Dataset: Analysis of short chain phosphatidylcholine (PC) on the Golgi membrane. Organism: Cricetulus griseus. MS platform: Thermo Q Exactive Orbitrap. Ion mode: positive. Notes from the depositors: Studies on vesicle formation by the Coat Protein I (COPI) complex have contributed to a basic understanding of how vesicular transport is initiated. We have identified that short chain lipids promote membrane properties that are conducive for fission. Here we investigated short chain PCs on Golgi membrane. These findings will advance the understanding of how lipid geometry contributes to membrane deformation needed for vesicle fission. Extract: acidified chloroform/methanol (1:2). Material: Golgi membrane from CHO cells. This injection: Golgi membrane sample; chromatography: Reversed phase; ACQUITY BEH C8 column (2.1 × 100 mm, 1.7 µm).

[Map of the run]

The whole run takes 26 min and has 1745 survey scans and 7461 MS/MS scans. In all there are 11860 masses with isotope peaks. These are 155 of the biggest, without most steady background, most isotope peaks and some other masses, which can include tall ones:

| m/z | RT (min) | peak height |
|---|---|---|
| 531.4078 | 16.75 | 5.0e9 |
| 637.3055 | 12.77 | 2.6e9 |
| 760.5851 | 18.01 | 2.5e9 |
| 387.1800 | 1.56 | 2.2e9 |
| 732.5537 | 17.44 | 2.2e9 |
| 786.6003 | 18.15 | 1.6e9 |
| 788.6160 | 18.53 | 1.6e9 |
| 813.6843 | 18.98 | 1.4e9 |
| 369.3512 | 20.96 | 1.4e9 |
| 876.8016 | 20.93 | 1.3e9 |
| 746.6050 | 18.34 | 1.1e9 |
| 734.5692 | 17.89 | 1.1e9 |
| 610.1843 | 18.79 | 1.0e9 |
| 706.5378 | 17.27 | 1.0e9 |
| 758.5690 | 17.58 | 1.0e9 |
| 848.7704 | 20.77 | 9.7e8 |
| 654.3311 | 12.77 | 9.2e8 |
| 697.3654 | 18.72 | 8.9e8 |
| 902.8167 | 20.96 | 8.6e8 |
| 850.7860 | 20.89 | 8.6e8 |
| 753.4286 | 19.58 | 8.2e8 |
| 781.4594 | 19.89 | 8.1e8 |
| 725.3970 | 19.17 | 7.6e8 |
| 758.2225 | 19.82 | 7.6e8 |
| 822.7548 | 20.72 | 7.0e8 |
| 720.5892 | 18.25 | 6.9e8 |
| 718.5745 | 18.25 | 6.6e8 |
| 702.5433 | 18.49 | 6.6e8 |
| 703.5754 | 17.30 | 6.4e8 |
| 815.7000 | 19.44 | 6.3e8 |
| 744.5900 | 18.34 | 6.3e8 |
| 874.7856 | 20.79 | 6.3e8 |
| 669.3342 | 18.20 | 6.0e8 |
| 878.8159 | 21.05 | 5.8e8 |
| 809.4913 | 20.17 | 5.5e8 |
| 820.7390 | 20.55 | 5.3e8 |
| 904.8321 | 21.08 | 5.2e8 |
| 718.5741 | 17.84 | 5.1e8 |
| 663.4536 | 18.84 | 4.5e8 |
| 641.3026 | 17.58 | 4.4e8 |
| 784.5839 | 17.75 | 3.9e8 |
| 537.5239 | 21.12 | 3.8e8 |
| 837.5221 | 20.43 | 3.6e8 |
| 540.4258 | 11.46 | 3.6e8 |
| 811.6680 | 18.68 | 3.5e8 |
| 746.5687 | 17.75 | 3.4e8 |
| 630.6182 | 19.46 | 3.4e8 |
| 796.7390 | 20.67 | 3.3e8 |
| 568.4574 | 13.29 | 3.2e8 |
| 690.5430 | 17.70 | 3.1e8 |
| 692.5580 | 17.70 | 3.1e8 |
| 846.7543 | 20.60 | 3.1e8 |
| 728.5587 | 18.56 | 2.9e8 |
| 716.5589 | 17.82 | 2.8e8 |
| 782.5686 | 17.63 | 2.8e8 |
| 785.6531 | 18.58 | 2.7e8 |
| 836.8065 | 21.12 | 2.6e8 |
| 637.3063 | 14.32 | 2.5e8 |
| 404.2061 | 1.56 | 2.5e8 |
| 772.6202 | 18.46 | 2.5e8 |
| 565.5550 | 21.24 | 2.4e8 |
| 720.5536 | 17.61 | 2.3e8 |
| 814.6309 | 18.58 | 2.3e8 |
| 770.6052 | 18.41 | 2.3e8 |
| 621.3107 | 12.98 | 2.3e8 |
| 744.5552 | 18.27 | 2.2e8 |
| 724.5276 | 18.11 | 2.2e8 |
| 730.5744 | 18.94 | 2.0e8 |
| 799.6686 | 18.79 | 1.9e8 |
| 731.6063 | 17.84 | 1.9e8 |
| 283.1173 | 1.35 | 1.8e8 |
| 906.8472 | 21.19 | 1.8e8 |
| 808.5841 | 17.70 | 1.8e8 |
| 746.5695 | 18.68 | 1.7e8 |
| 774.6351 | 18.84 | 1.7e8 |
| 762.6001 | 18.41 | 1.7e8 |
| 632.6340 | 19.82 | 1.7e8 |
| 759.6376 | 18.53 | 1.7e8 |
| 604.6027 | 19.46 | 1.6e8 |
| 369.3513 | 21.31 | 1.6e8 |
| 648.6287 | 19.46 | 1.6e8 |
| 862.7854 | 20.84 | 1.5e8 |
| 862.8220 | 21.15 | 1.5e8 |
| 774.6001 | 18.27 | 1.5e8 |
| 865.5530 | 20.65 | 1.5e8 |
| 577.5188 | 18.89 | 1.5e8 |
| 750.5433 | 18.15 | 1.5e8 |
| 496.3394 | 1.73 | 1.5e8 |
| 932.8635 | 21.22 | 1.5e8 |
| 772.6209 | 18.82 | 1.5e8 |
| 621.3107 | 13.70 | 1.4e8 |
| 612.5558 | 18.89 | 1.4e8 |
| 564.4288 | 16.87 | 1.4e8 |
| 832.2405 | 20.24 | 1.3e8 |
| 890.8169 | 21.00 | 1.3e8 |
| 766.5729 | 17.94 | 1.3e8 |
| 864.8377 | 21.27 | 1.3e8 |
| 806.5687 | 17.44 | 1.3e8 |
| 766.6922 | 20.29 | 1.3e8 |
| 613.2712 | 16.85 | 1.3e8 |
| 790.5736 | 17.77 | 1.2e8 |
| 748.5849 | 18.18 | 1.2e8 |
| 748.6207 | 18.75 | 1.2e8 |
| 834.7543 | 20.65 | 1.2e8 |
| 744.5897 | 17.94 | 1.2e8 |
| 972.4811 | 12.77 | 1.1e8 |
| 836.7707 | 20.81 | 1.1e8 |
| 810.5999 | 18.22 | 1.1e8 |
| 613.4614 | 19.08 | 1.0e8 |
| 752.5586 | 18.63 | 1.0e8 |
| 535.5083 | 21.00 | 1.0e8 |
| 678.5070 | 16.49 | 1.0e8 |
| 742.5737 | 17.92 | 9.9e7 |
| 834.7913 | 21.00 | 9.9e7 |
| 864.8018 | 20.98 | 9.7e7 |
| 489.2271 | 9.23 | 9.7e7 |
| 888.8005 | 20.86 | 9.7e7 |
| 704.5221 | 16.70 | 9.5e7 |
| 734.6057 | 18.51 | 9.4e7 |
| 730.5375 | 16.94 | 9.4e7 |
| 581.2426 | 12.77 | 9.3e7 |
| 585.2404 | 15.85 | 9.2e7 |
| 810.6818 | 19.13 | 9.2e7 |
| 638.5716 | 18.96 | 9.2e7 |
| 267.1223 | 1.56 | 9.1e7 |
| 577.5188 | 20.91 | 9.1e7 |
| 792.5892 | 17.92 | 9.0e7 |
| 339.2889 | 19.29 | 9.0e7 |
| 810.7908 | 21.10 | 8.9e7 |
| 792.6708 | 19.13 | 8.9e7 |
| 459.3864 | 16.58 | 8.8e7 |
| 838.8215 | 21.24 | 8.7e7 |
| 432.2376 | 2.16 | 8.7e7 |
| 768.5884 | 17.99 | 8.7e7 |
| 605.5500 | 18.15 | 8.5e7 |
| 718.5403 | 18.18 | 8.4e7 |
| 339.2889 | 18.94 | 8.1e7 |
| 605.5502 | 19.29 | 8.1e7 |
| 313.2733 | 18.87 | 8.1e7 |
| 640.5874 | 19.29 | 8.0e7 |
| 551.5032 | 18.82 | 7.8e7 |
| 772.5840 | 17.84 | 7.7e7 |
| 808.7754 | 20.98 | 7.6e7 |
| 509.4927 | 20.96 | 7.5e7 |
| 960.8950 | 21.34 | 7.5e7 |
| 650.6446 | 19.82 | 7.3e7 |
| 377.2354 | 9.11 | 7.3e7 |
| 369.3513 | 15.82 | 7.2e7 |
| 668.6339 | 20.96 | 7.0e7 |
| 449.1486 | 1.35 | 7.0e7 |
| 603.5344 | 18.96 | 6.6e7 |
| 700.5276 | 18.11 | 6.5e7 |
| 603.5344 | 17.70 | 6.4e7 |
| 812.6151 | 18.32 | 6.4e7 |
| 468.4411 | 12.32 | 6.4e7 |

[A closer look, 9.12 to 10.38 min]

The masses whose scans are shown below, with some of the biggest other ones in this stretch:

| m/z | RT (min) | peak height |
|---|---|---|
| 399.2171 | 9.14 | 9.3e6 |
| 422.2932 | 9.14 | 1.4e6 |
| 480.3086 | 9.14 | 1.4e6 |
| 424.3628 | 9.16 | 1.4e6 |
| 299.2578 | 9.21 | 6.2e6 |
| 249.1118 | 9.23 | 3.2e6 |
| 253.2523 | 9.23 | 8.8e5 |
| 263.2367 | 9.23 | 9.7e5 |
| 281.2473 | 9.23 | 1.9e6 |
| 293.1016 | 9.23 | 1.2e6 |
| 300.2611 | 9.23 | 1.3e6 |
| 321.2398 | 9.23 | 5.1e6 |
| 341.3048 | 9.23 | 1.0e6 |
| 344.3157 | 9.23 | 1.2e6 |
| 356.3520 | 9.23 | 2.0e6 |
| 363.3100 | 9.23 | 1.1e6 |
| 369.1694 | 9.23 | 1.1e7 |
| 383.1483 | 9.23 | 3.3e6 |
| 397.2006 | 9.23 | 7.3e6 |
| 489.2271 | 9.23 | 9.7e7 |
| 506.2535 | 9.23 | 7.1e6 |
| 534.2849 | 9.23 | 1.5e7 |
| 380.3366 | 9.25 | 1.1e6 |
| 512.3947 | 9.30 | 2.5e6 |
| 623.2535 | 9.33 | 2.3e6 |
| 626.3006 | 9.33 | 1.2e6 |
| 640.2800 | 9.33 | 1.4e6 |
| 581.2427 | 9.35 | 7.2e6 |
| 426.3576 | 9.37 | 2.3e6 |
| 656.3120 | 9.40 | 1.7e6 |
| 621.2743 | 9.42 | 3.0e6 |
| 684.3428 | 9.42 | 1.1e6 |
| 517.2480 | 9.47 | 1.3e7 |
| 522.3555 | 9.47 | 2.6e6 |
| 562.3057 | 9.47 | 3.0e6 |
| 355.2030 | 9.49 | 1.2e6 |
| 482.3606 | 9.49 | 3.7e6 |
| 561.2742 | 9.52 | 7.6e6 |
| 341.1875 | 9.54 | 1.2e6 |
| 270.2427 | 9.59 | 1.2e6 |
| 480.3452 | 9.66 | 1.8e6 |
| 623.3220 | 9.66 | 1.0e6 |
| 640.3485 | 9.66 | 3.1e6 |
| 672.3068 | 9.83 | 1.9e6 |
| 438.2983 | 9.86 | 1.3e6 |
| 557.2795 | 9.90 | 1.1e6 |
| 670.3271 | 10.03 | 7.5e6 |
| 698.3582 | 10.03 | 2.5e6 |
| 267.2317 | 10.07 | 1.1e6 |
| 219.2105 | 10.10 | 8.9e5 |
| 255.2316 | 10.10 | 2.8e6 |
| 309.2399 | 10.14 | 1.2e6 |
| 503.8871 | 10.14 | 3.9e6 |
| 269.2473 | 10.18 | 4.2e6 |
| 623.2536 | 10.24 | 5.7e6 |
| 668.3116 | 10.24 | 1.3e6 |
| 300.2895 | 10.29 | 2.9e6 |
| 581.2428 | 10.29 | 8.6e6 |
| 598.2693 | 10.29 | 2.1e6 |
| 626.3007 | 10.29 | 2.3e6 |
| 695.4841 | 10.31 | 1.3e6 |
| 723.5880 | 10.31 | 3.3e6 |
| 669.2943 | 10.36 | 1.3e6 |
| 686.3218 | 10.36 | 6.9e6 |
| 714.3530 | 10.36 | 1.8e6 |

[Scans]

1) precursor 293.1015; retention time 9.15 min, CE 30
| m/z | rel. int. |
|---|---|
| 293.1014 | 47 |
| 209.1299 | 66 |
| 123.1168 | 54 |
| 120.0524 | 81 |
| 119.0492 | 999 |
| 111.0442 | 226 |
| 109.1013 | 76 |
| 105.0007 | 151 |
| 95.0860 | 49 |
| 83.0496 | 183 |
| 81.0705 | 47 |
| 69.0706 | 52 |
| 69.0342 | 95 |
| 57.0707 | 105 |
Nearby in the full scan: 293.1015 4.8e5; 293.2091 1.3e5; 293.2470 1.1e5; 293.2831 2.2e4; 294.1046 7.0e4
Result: The ion is C15H17O6+. Confidence 0.92.
Peak formulas, by exact mass:
  293.1014 = precursor
  119.0492 = C8H7O+
  111.0442 = C6H7O2+
  109.1013 = C8H13+
  95.0860 = C7H11+
  83.0496 = C5H7O+
  81.0705 = C6H9+
  69.0706 = C5H9+
  69.0342 = C4H5O+
  57.0707 = C4H9+

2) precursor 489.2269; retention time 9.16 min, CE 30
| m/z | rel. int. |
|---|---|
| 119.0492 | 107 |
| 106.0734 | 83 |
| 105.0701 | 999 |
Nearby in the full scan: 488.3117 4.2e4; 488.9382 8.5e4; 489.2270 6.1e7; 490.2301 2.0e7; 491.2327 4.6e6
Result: Tentative composition C30H33O6+. Another ion of the same compound would help confirm this. Confidence 0.80.
Peak formulas, by exact mass:
  119.0492 = C8H7O+
  105.0701 = C8H9+

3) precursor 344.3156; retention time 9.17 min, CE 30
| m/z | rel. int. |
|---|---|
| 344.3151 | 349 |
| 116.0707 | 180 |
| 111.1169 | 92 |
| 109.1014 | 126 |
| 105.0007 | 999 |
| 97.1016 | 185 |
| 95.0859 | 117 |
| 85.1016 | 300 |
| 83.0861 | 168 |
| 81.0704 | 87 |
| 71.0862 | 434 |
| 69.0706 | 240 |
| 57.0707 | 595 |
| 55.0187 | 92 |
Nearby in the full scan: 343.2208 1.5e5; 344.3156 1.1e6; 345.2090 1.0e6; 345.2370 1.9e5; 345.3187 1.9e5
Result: Tentative composition C20H42NO3+. Confidence 0.80.
Peak formulas, by exact mass:
  344.3151 = precursor
  111.1169 = C8H15+
  109.1014 = C8H13+
  97.1016 = C7H13+
  95.0859 = C7H11+
  85.1016 = C6H13+
  83.0861 = C6H11+
  81.0704 = C6H9+
  71.0862 = C5H11+
  69.0706 = C5H9+
  57.0707 = C4H9+
  55.0187 = C3H3O+

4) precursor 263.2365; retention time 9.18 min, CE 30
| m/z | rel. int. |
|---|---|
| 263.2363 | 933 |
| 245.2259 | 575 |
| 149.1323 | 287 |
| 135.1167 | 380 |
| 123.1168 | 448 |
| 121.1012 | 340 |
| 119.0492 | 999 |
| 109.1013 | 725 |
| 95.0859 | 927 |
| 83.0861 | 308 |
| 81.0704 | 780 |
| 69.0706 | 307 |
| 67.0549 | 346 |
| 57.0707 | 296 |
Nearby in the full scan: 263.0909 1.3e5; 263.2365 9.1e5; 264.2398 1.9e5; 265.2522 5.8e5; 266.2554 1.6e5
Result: The ion is C18H31O+. Confidence 1.00.
Peak formulas, by exact mass:
  263.2363 = precursor
  245.2259 = C18H29+
  149.1323 = C11H17+
  135.1167 = C10H15+
  121.1012 = C9H13+
  109.1013 = C8H13+
  95.0859 = C7H11+
  83.0861 = C6H11+
  81.0704 = C6H9+
  69.0706 = C5H9+
  67.0549 = C5H7+
  57.0707 = C4H9+

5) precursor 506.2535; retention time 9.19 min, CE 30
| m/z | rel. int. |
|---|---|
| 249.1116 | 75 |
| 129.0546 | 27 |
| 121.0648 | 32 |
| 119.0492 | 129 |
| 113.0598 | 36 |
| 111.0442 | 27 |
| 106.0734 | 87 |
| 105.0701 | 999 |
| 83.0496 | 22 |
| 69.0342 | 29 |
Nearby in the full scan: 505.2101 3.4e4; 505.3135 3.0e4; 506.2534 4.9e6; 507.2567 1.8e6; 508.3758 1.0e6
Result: [M+NH4]+ of C30H32O6; a weak lead is Cc1ccc(C2OCC(C3OC(c4ccc(C)cc4)OC4COC(c5ccc(C)cc5)OC43)O2)cc1 or something close to it. Confidence 0.51.
Peak formulas, by exact mass:
  119.0492 = C8H7O+
  105.0701 = C8H9+
Candidates for C30H32O6 [M+NH4]+, with the chance of each:
  Cc1ccc(C2OCC(C3OC(c4ccc(C)cc4)OC4COC(c5ccc(C)cc5)OC43)O2)cc1: 19%
  none of these: 81%

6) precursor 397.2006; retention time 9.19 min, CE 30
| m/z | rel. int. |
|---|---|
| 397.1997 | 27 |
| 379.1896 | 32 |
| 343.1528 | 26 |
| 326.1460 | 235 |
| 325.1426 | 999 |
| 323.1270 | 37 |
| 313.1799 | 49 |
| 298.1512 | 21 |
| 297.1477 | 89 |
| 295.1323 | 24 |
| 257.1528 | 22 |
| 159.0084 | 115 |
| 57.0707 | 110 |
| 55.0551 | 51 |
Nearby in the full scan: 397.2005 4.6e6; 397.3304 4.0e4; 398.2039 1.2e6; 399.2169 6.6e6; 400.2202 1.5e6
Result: Tentative composition C24H29O5+.

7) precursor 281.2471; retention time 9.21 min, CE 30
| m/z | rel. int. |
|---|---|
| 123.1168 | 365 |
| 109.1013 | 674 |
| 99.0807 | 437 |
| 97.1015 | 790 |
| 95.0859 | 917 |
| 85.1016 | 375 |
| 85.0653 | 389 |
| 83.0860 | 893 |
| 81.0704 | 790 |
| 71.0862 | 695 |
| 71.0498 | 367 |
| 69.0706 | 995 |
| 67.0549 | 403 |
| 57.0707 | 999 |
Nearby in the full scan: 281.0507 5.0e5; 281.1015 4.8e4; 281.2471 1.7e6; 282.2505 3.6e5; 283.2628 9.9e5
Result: The ion is C18H33O2+. Confidence 1.00. Class: Fatty Acyls.
Peak formulas, by exact mass:
  109.1013 = C8H13+
  99.0807 = C6H11O+
  97.1015 = C7H13+
  95.0859 = C7H11+
  85.1016 = C6H13+
  85.0653 = C5H9O+
  83.0860 = C6H11+
  81.0704 = C6H9+
  71.0862 = C5H11+
  71.0498 = C4H7O+
  69.0706 = C5H9+
  67.0549 = C5H7+
  57.0707 = C4H9+

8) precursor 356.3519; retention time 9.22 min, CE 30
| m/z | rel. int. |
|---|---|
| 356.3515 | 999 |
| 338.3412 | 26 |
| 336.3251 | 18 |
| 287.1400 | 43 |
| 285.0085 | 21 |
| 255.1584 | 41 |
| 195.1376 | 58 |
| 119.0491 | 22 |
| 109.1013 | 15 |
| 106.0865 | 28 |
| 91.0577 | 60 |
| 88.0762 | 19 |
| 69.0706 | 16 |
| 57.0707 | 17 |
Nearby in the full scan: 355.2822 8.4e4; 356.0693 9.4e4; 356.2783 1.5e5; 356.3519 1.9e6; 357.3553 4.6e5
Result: Tentative composition C22H46NO2+.

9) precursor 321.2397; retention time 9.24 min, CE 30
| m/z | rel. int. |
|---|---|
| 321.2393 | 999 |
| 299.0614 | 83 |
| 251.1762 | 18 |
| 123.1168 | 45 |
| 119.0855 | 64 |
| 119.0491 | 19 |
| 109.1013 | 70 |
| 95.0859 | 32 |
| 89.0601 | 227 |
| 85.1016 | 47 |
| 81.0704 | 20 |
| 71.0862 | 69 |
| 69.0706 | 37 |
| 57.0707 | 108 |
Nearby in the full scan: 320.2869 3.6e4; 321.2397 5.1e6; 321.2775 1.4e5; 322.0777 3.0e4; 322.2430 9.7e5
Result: C18H34NaO3+; most likely C18H34O3 as [M+Na]+. No structure assigned. Another ion of the same compound would help confirm this. Confidence 0.91.
Peak formulas, by exact mass:
  321.2393 = precursor
  119.0855 = C9H11+
  109.1013 = C8H13+
  95.0859 = C7H11+
  85.1016 = C6H13+
  81.0704 = C6H9+
  71.0862 = C5H11+
  69.0706 = C5H9+
  57.0707 = C4H9+

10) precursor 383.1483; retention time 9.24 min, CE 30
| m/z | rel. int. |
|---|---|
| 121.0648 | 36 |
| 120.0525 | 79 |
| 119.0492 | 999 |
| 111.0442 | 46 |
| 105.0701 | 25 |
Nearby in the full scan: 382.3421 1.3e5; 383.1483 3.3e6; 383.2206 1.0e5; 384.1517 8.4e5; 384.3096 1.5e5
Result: C22H23O6+; most likely C22H22O6 as [M+H]+. No structure assigned. Confidence 0.88.
Peak formulas, by exact mass:
  119.0492 = C8H7O+
  111.0442 = C6H7O2+
Candidates, with the chance of each:
  Cc1ccc(C(=O)OC2COC3C(OC(=O)c4ccc(C)cc4)COC23)cc1 as [M+H]+: 24%
  Cc1ccc(C(=O)OC2OC3COC(c4ccc(C)cc4)OC3C(O)C2O)cc1 as [M+H-H2O]+: 4%
  Cc1ccccc1C(=O)OC1COC2C(OC(=O)c3ccccc3C)COC12 as [M+H]+: 4%
  Cc1ccc(C(=O)OC2COC3C2OC2OC(c4ccc(C)cc4)OC23)cc1 as [M+H]+ (in silico): 3%
  none of these: 65%

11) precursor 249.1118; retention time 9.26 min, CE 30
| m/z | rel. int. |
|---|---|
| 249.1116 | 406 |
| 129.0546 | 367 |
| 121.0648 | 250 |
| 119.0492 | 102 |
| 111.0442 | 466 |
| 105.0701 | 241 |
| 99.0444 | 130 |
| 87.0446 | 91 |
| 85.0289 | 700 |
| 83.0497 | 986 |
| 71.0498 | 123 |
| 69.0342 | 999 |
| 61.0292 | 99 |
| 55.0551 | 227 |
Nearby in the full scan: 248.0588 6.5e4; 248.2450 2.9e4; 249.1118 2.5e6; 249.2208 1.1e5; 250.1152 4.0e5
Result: Tentative composition C14H17O4+. The call may need more than this one scan. Confidence 0.74.
Peak formulas, by exact mass:
  249.1116 = precursor
  129.0546 = C6H9O3+
  121.0648 = C8H9O+
  119.0492 = C8H7O+
  111.0442 = C6H7O2+
  105.0701 = C8H9+
  99.0444 = C5H7O2+
  87.0446 = C4H7O2+
  85.0289 = C4H5O2+
  83.0497 = C5H7O+
  71.0498 = C4H7O+
  69.0342 = C4H5O+
  61.0292 = C2H5O2+
  55.0551 = C4H7+

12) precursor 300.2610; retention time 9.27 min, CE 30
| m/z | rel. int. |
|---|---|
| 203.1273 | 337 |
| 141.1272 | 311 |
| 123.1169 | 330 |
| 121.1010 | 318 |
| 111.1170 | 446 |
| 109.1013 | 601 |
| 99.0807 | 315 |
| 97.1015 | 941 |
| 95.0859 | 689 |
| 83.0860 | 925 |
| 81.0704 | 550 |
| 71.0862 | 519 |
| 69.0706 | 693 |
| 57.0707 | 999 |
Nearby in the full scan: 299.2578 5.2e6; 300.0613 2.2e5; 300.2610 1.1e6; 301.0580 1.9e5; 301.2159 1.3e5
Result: C18H35O3+; most likely C18H34O3 as [M+H]+. No structure assigned. What was isolated is the M+1 isotope of that ion. Confidence 0.89.

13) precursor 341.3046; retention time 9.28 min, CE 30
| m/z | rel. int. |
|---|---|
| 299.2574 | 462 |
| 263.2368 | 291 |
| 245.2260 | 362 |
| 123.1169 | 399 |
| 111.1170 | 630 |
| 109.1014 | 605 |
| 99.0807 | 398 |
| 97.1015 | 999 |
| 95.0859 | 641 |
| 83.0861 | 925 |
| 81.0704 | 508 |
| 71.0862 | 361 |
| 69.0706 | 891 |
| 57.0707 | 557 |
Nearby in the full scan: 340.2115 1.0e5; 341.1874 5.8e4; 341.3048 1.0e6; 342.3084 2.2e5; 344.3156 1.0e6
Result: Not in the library, but it fragments like FA 22:1 offset by +1.9793 = +O -CH2. Ion C21H41O3+, neutral C21H40O3. The link is tentative.
Peak formulas, by exact mass:
  111.1170 = C8H15+
  109.1014 = C8H13+
  99.0807 = C6H11O+
  97.1015 = C7H13+
  95.0859 = C7H11+
  83.0861 = C6H11+
  81.0704 = C6H9+
  71.0862 = C5H11+
  69.0706 = C5H9+
  57.0707 = C4H9+

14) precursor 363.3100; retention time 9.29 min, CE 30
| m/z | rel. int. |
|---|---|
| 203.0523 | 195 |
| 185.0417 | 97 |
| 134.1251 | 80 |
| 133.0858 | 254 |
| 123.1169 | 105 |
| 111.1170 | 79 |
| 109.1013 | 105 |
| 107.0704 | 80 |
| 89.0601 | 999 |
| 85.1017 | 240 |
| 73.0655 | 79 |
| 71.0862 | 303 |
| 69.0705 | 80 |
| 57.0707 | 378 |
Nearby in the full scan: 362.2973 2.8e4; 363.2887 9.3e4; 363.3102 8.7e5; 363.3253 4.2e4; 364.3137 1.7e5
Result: [M+H]+ of C20H42O5; a weak lead is 3,6,9,12-Tetraoxatetracosan-1-ol, CCCCCCCCCCCCOCCOCCOCCOCCO or something close to it. Confidence 0.62. Class: Organooxygen compounds.
Peak formulas, by exact mass:
  111.1170 = C8H15+
  109.1013 = C8H13+
  107.0704 = C4H11O3+
  85.1017 = C6H13+
  73.0655 = C4H9O+
  71.0862 = C5H11+
  69.0705 = C5H9+
  57.0707 = C4H9+

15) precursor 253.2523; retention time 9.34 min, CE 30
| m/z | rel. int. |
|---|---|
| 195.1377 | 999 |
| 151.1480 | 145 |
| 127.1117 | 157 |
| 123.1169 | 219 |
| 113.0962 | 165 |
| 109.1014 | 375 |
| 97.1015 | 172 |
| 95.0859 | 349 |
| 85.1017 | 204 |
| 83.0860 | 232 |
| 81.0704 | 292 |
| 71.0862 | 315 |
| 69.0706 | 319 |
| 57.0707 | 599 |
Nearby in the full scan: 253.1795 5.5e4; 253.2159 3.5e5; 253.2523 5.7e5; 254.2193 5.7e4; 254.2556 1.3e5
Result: The ion is C17H33O+. Confidence 0.98.
Peak formulas, by exact mass:
  151.1480 = C11H19+
  127.1117 = C8H15O+
  113.0962 = C7H13O+
  109.1014 = C8H13+
  97.1015 = C7H13+
  95.0859 = C7H11+
  85.1017 = C6H13+
  83.0860 = C6H11+
  81.0704 = C6H9+
  71.0862 = C5H11+
  69.0706 = C5H9+
  57.0707 = C4H9+

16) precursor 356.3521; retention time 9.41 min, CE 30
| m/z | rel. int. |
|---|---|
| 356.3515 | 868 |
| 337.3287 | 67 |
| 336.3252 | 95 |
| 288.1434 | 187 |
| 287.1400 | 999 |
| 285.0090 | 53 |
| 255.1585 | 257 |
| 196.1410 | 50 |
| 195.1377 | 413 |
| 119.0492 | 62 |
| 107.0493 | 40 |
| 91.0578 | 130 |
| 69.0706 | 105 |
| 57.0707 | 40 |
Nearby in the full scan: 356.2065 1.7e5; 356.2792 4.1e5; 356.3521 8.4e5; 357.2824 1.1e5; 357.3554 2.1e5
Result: Tentative composition C22H46NO2+. Much of the strong signal is not assigned to this ion.

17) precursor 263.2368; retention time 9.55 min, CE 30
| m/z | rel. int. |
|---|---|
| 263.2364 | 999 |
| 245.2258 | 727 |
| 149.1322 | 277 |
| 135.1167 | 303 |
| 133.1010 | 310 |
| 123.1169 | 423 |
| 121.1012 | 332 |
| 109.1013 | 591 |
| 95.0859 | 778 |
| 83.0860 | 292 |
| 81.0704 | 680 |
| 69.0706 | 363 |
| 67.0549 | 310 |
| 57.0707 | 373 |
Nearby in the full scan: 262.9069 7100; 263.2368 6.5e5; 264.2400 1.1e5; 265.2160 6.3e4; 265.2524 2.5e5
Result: The ion is C18H31O+. Confidence 1.00.
Peak formulas, by exact mass:
  263.2364 = precursor
  149.1322 = C11H17+
  135.1167 = C10H15+
  133.1010 = C10H13+
  121.1012 = C9H13+
  109.1013 = C8H13+
  95.0859 = C7H11+
  83.0860 = C6H11+
  81.0704 = C6H9+
  69.0706 = C5H9+
  67.0549 = C5H7+
  57.0707 = C4H9+

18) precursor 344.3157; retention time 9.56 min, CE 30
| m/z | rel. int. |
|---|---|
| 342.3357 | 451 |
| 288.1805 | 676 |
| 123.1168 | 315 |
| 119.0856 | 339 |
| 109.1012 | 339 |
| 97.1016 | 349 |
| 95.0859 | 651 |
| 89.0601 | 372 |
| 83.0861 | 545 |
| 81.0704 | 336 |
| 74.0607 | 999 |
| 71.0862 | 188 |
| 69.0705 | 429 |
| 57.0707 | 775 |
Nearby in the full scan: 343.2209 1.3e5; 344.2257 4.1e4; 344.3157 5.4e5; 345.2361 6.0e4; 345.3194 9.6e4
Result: The ion is C20H42NO3+. Confidence 0.94.
Peak formulas, by exact mass:
  119.0856 = C9H11+
  109.1012 = C8H13+
  97.1016 = C7H13+
  95.0859 = C7H11+
  83.0861 = C6H11+
  81.0704 = C6H9+
  71.0862 = C5H11+
  69.0705 = C5H9+
  57.0707 = C4H9+

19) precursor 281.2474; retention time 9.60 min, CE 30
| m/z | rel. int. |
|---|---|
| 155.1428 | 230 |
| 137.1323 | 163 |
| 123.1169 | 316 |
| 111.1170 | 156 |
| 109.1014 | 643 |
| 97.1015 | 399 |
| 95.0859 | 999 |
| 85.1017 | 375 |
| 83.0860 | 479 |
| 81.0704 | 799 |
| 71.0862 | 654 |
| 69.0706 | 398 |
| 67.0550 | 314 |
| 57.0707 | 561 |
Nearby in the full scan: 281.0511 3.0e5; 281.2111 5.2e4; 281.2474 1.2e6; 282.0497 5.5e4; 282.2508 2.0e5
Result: The ion is C18H33O2+. Confidence 1.00.
Peak formulas, by exact mass:
  155.1428 = C10H19O+
  137.1323 = C10H17+
  111.1170 = C8H15+
  109.1014 = C8H13+
  97.1015 = C7H13+
  95.0859 = C7H11+
  85.1017 = C6H13+
  83.0860 = C6H11+
  81.0704 = C6H9+
  71.0862 = C5H11+
  69.0706 = C5H9+
  67.0550 = C5H7+
  57.0707 = C4H9+

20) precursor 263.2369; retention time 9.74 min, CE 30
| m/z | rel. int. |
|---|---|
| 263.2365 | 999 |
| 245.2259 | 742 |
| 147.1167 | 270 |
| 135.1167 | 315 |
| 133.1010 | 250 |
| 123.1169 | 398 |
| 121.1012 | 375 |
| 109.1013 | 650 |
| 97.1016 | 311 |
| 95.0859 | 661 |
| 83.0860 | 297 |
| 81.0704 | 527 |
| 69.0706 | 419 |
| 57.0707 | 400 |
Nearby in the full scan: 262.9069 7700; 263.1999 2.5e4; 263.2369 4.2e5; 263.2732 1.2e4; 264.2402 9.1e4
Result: The ion is C18H31O+. Confidence 1.00. Class: Fatty Acyls.
Peak formulas, by exact mass:
  263.2365 = precursor
  245.2259 = C18H29+
  147.1167 = C11H15+
  135.1167 = C10H15+
  133.1010 = C10H13+
  121.1012 = C9H13+
  109.1013 = C8H13+
  97.1016 = C7H13+
  95.0859 = C7H11+
  83.0860 = C6H11+
  81.0704 = C6H9+
  69.0706 = C5H9+
  57.0707 = C4H9+

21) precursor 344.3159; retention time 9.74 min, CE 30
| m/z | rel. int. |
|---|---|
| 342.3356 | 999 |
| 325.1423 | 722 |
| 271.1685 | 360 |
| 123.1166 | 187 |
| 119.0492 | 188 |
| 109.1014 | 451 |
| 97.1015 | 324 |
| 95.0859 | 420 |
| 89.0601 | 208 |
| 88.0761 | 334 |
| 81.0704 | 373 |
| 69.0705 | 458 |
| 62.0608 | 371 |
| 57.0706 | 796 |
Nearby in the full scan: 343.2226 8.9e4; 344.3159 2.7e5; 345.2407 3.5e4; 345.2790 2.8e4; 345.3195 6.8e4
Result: Tentative composition C20H42NO3+. Confidence 0.61.
Peak formulas, by exact mass:
  109.1014 = C8H13+
  97.1015 = C7H13+
  95.0859 = C7H11+
  88.0761 = C4H10NO+
  81.0704 = C6H9+
  69.0705 = C5H9+
  62.0608 = C2H8NO+
  57.0706 = C4H9+

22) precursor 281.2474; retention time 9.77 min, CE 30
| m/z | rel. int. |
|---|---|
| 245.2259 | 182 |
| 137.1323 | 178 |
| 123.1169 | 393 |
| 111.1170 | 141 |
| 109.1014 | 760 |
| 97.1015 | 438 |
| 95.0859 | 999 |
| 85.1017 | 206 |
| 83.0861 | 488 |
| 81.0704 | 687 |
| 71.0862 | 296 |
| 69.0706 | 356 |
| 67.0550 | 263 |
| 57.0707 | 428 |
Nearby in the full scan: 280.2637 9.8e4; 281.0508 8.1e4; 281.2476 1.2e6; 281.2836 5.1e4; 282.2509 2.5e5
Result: The ion is C18H33O2+. Confidence 1.00.
Peak formulas, by exact mass:
  245.2259 = C18H29+
  137.1323 = C10H17+
  111.1170 = C8H15+
  109.1014 = C8H13+
  97.1015 = C7H13+
  95.0859 = C7H11+
  85.1017 = C6H13+
  83.0861 = C6H11+
  81.0704 = C6H9+
  71.0862 = C5H11+
  69.0706 = C5H9+
  67.0550 = C5H7+
  57.0707 = C4H9+

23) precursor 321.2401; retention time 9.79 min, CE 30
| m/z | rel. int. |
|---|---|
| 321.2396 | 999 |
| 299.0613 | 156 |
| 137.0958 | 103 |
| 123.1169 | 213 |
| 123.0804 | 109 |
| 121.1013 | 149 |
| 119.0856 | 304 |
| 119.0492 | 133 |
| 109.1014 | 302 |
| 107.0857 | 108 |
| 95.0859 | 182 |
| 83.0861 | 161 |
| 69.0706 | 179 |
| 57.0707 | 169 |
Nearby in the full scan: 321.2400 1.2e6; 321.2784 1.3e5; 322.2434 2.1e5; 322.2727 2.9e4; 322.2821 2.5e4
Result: C18H34NaO3+; most likely C18H34O3 as [M+Na]+. No structure assigned. Confidence 0.74.
Peak formulas, by exact mass:
  321.2396 = precursor
  137.0958 = C9H13O+
  123.0804 = C8H11O+
  121.1013 = C9H13+
  119.0856 = C9H11+
  109.1014 = C8H13+
  107.0857 = C8H11+
  95.0859 = C7H11+
  83.0861 = C6H11+
  69.0706 = C5H9+
  57.0707 = C4H9+
Candidates for C18H34O3 [M+Na]+, with the chance of each:
  FA 18:1+1O, CCCCCCCCC1OC1CCCCCCCC(=O)O: 9%
  12-Oxooctadecanoic acid, CCCCCCC(=O)CCCCCCCCCCC(=O)O: 4%
  none of these: 87%

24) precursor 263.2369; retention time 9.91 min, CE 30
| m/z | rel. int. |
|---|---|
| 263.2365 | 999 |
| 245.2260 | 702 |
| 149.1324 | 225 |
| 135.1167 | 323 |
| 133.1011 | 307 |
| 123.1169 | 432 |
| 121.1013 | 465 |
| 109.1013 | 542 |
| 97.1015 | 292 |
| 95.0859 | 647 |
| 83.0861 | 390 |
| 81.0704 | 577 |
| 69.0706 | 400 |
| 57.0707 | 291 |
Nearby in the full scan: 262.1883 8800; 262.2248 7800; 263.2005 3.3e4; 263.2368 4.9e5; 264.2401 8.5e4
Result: The ion is C18H31O+. Confidence 1.00. Class: Fatty Acyls.
Peak formulas, by exact mass:
  263.2365 = precursor
  245.2260 = C18H29+
  149.1324 = C11H17+
  135.1167 = C10H15+
  133.1011 = C10H13+
  121.1013 = C9H13+
  109.1013 = C8H13+
  97.1015 = C7H13+
  95.0859 = C7H11+
  83.0861 = C6H11+
  81.0704 = C6H9+
  69.0706 = C5H9+
  57.0707 = C4H9+

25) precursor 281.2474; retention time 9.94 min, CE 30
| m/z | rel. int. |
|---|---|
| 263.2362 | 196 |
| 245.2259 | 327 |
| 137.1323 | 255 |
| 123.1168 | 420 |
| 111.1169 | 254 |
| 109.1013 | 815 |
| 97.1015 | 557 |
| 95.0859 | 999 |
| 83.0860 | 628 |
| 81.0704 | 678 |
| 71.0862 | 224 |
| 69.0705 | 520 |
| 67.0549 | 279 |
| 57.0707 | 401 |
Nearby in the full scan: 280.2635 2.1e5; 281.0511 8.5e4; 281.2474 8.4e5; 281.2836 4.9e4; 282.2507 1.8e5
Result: The ion is C18H33O2+. Confidence 1.00.
Peak formulas, by exact mass:
  245.2259 = C18H29+
  137.1323 = C10H17+
  111.1169 = C8H15+
  109.1013 = C8H13+
  97.1015 = C7H13+
  95.0859 = C7H11+
  83.0860 = C6H11+
  81.0704 = C6H9+
  71.0862 = C5H11+
  69.0705 = C5H9+
  67.0549 = C5H7+
  57.0707 = C4H9+

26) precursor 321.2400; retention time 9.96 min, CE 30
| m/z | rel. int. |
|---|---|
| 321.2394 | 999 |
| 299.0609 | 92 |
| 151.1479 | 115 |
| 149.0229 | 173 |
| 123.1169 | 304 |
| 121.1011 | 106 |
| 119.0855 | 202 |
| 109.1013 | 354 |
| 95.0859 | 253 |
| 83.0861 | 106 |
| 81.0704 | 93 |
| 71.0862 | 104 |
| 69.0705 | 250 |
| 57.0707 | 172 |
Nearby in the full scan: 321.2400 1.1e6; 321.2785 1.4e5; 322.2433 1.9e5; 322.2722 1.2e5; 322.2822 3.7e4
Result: C18H34NaO3+; most likely C18H34O3 as [M+Na]+. No structure assigned. Confidence 0.74.
Peak formulas, by exact mass:
  321.2394 = precursor
  151.1479 = C11H19+
  121.1011 = C9H13+
  119.0855 = C9H11+
  109.1013 = C8H13+
  95.0859 = C7H11+
  83.0861 = C6H11+
  81.0704 = C6H9+
  71.0862 = C5H11+
  69.0705 = C5H9+
  57.0707 = C4H9+
Candidates for C18H34O3 [M+Na]+, with the chance of each:
  FA 18:1+1O, CCCCCCCCC1OC1CCCCCCCC(=O)O: 9%
  12-Oxooctadecanoic acid, CCCCCCC(=O)CCCCCCCCCCC(=O)O: 4%
  none of these: 87%

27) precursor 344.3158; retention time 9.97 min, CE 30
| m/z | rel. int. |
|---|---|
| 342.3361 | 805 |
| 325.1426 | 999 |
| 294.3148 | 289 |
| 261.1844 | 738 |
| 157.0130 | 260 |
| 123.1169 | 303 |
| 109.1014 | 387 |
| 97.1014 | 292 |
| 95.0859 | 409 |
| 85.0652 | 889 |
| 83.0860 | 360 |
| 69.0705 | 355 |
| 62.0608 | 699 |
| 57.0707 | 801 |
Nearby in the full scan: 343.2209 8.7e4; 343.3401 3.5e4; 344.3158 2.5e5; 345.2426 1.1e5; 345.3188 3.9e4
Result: Tentative composition C20H42NO3+. Confidence 0.83.
Peak formulas, by exact mass:
  109.1014 = C8H13+
  97.1014 = C7H13+
  95.0859 = C7H11+
  85.0652 = C5H9O+
  83.0860 = C6H11+
  69.0705 = C5H9+
  62.0608 = C2H8NO+
  57.0707 = C4H9+

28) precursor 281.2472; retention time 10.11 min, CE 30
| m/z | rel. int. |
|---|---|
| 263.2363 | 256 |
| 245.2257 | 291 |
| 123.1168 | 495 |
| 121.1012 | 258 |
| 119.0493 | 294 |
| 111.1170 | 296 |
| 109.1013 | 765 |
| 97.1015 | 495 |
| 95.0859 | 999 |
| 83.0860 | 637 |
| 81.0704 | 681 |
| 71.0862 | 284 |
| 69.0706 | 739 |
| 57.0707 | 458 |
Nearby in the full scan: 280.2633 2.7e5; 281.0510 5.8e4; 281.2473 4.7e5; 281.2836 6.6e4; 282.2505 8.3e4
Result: The ion is C18H33O2+. Confidence 1.00. Class: Fatty Acyls.
Peak formulas, by exact mass:
  121.1012 = C9H13+
  111.1170 = C8H15+
  109.1013 = C8H13+
  97.1015 = C7H13+
  95.0859 = C7H11+
  83.0860 = C6H11+
  81.0704 = C6H9+
  71.0862 = C5H11+
  69.0706 = C5H9+
  57.0707 = C4H9+

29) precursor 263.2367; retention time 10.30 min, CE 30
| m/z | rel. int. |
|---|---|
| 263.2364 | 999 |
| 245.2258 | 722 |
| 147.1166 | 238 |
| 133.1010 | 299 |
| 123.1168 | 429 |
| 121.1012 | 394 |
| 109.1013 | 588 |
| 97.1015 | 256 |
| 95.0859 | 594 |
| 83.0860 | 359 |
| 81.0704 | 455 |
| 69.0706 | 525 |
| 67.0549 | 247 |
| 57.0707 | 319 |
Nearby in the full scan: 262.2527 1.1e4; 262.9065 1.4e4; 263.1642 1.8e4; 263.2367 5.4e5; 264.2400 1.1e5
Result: The ion is C18H31O+. Confidence 1.00.
Peak formulas, by exact mass:
  263.2364 = precursor
  147.1166 = C11H15+
  133.1010 = C10H13+
  121.1012 = C9H13+
  109.1013 = C8H13+
  97.1015 = C7H13+
  95.0859 = C7H11+
  83.0860 = C6H11+
  81.0704 = C6H9+
  69.0706 = C5H9+
  67.0549 = C5H7+
  57.0707 = C4H9+

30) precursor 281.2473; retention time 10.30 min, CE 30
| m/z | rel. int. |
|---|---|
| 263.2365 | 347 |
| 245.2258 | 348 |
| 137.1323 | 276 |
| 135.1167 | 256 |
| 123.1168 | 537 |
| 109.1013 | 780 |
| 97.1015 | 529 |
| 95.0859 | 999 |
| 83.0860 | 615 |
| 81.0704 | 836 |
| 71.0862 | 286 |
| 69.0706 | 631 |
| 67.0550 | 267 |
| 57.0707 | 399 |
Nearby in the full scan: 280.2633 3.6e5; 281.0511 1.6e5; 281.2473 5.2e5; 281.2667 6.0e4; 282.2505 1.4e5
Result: The ion is C18H33O2+. Confidence 1.00. Class: Fatty Acyls.
Peak formulas, by exact mass:
  263.2365 = C18H31O+
  137.1323 = C10H17+
  135.1167 = C10H15+
  109.1013 = C8H13+
  97.1015 = C7H13+
  95.0859 = C7H11+
  83.0860 = C6H11+
  81.0704 = C6H9+
  71.0862 = C5H11+
  69.0706 = C5H9+
  67.0550 = C5H7+
  57.0707 = C4H9+

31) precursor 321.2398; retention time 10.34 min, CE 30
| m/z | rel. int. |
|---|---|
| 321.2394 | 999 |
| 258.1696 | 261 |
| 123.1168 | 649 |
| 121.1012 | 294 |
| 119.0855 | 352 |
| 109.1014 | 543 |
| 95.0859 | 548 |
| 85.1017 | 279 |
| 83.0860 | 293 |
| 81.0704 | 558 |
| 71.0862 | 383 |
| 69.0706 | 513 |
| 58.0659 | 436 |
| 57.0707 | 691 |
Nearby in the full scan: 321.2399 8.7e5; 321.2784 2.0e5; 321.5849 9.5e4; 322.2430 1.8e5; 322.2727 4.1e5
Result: C18H34NaO3+; most likely C18H34O3 as [M+Na]+. No structure assigned. Confidence 0.71.
Peak formulas, by exact mass:
  321.2394 = precursor
  121.1012 = C9H13+
  119.0855 = C9H11+
  109.1014 = C8H13+
  95.0859 = C7H11+
  85.1017 = C6H13+
  83.0860 = C6H11+
  81.0704 = C6H9+
  71.0862 = C5H11+
  69.0706 = C5H9+
  57.0707 = C4H9+
Candidates for C18H34O3 [M+Na]+, with the chance of each:
  FA 18:1+1O, CCCCCCCCC1OC1CCCCCCCC(=O)O: 9%
  12-Oxooctadecanoic acid, CCCCCCC(=O)CCCCCCCCCCC(=O)O: 4%
  none of these: 87%

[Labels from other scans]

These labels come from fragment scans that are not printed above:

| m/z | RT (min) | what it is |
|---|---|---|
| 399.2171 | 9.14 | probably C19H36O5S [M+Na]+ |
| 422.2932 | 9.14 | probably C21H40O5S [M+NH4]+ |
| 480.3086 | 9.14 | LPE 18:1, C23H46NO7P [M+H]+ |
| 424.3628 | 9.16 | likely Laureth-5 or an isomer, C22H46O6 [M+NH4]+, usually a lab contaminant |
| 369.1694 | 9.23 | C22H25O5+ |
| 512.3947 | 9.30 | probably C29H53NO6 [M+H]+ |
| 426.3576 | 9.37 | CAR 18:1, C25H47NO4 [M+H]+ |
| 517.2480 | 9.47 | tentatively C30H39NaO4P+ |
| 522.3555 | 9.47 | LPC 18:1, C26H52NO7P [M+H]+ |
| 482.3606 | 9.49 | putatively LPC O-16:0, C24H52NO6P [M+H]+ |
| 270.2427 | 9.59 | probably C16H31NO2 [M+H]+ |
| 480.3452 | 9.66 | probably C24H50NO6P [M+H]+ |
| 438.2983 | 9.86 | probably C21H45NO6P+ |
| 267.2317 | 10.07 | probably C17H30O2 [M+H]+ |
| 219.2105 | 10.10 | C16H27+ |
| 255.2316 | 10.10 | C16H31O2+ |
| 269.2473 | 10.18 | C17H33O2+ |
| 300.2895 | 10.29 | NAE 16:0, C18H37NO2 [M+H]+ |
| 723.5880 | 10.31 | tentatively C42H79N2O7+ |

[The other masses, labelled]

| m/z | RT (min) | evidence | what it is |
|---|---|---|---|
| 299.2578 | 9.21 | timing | probably [M+H]+ of the molecule that gives 321.2398 (C18H34O3) |
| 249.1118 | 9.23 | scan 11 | tentatively C14H17O4+ |
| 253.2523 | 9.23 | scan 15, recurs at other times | C17H33O+ (perhaps background, or a peak's tail) |
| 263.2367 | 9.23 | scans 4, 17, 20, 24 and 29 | C18H31O+ |
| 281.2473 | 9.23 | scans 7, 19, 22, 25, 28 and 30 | C18H33O2+ |
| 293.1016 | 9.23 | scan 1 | C15H17O6+ |
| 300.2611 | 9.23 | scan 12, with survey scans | probably an isotope peak of 299.2578 |
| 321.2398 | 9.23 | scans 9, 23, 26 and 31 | probably C18H34O3 [M+Na]+ |
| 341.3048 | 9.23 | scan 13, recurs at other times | C21H41O3+ (perhaps background, or a peak's tail) |
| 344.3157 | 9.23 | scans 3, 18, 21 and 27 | tentatively C20H42NO3+ |
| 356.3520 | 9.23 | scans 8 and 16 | tentatively C22H46NO2+ |
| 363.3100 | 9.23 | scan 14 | tentatively 3,6,9,12-Tetraoxatetracosan-1-ol or an isomer, C20H42O5 [M+H]+, usually a lab contaminant |
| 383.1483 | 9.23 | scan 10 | probably C22H22O6 [M+H]+ |
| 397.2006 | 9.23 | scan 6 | tentatively C24H29O5+ |
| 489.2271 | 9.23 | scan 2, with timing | probably [M+H]+ of the molecule that gives 506.2535 (C30H32O6), usually a lab contaminant |
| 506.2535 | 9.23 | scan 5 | tentatively Cc1ccc(C2OCC(C3OC(c4ccc(C)cc4)OC4COC(c5ccc(C)cc5)OC43)O2)cc1 or an isomer, C30H32O6 [M+NH4]+, usually a lab contaminant |
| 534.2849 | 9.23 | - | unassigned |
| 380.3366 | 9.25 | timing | probably [M+NH4]+ of the molecule that gives 363.3100 (tentatively 3,6,9,12-Tetraoxatetracosan-1-ol or an isomer), usually a lab contaminant |
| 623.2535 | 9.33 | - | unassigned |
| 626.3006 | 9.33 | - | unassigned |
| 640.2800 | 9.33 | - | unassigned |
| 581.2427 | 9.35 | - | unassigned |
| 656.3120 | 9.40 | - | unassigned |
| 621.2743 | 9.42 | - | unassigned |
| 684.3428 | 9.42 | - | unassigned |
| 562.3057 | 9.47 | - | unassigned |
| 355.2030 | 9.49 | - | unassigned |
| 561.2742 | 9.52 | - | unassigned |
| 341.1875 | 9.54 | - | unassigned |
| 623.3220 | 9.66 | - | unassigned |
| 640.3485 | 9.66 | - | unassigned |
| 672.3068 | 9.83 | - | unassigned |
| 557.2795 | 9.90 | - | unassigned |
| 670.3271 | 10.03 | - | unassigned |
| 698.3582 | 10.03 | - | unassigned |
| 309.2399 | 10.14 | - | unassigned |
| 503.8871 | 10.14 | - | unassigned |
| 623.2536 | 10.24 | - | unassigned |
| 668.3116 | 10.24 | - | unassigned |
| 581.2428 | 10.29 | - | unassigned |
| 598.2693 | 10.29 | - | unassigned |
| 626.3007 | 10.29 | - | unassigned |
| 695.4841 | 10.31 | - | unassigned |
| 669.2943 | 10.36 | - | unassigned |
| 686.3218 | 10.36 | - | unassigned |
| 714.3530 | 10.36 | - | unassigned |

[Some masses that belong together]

- At 9.23 min, 2 masses probably come from one molecule, tentatively Cc1ccc(C2OCC(C3OC(c4ccc(C)cc4)OC4COC(c5ccc(C)cc5)OC43)O2)cc1 or an isomer (C30H32O6), usually a lab contaminant: 506.2535 [M+NH4]+ and 489.2271 [M+H]+.
- At 9.23 min, 2 masses probably come from one molecule, tentatively 3,6,9,12-Tetraoxatetracosan-1-ol or an isomer (C20H42O5), usually a lab contaminant: 363.3100 [M+H]+ and 380.3366 [M+NH4]+.
- At 9.23 min, 2 masses probably come from one molecule, C18H34O3: 321.2398 [M+Na]+ and 299.2578 [M+H]+.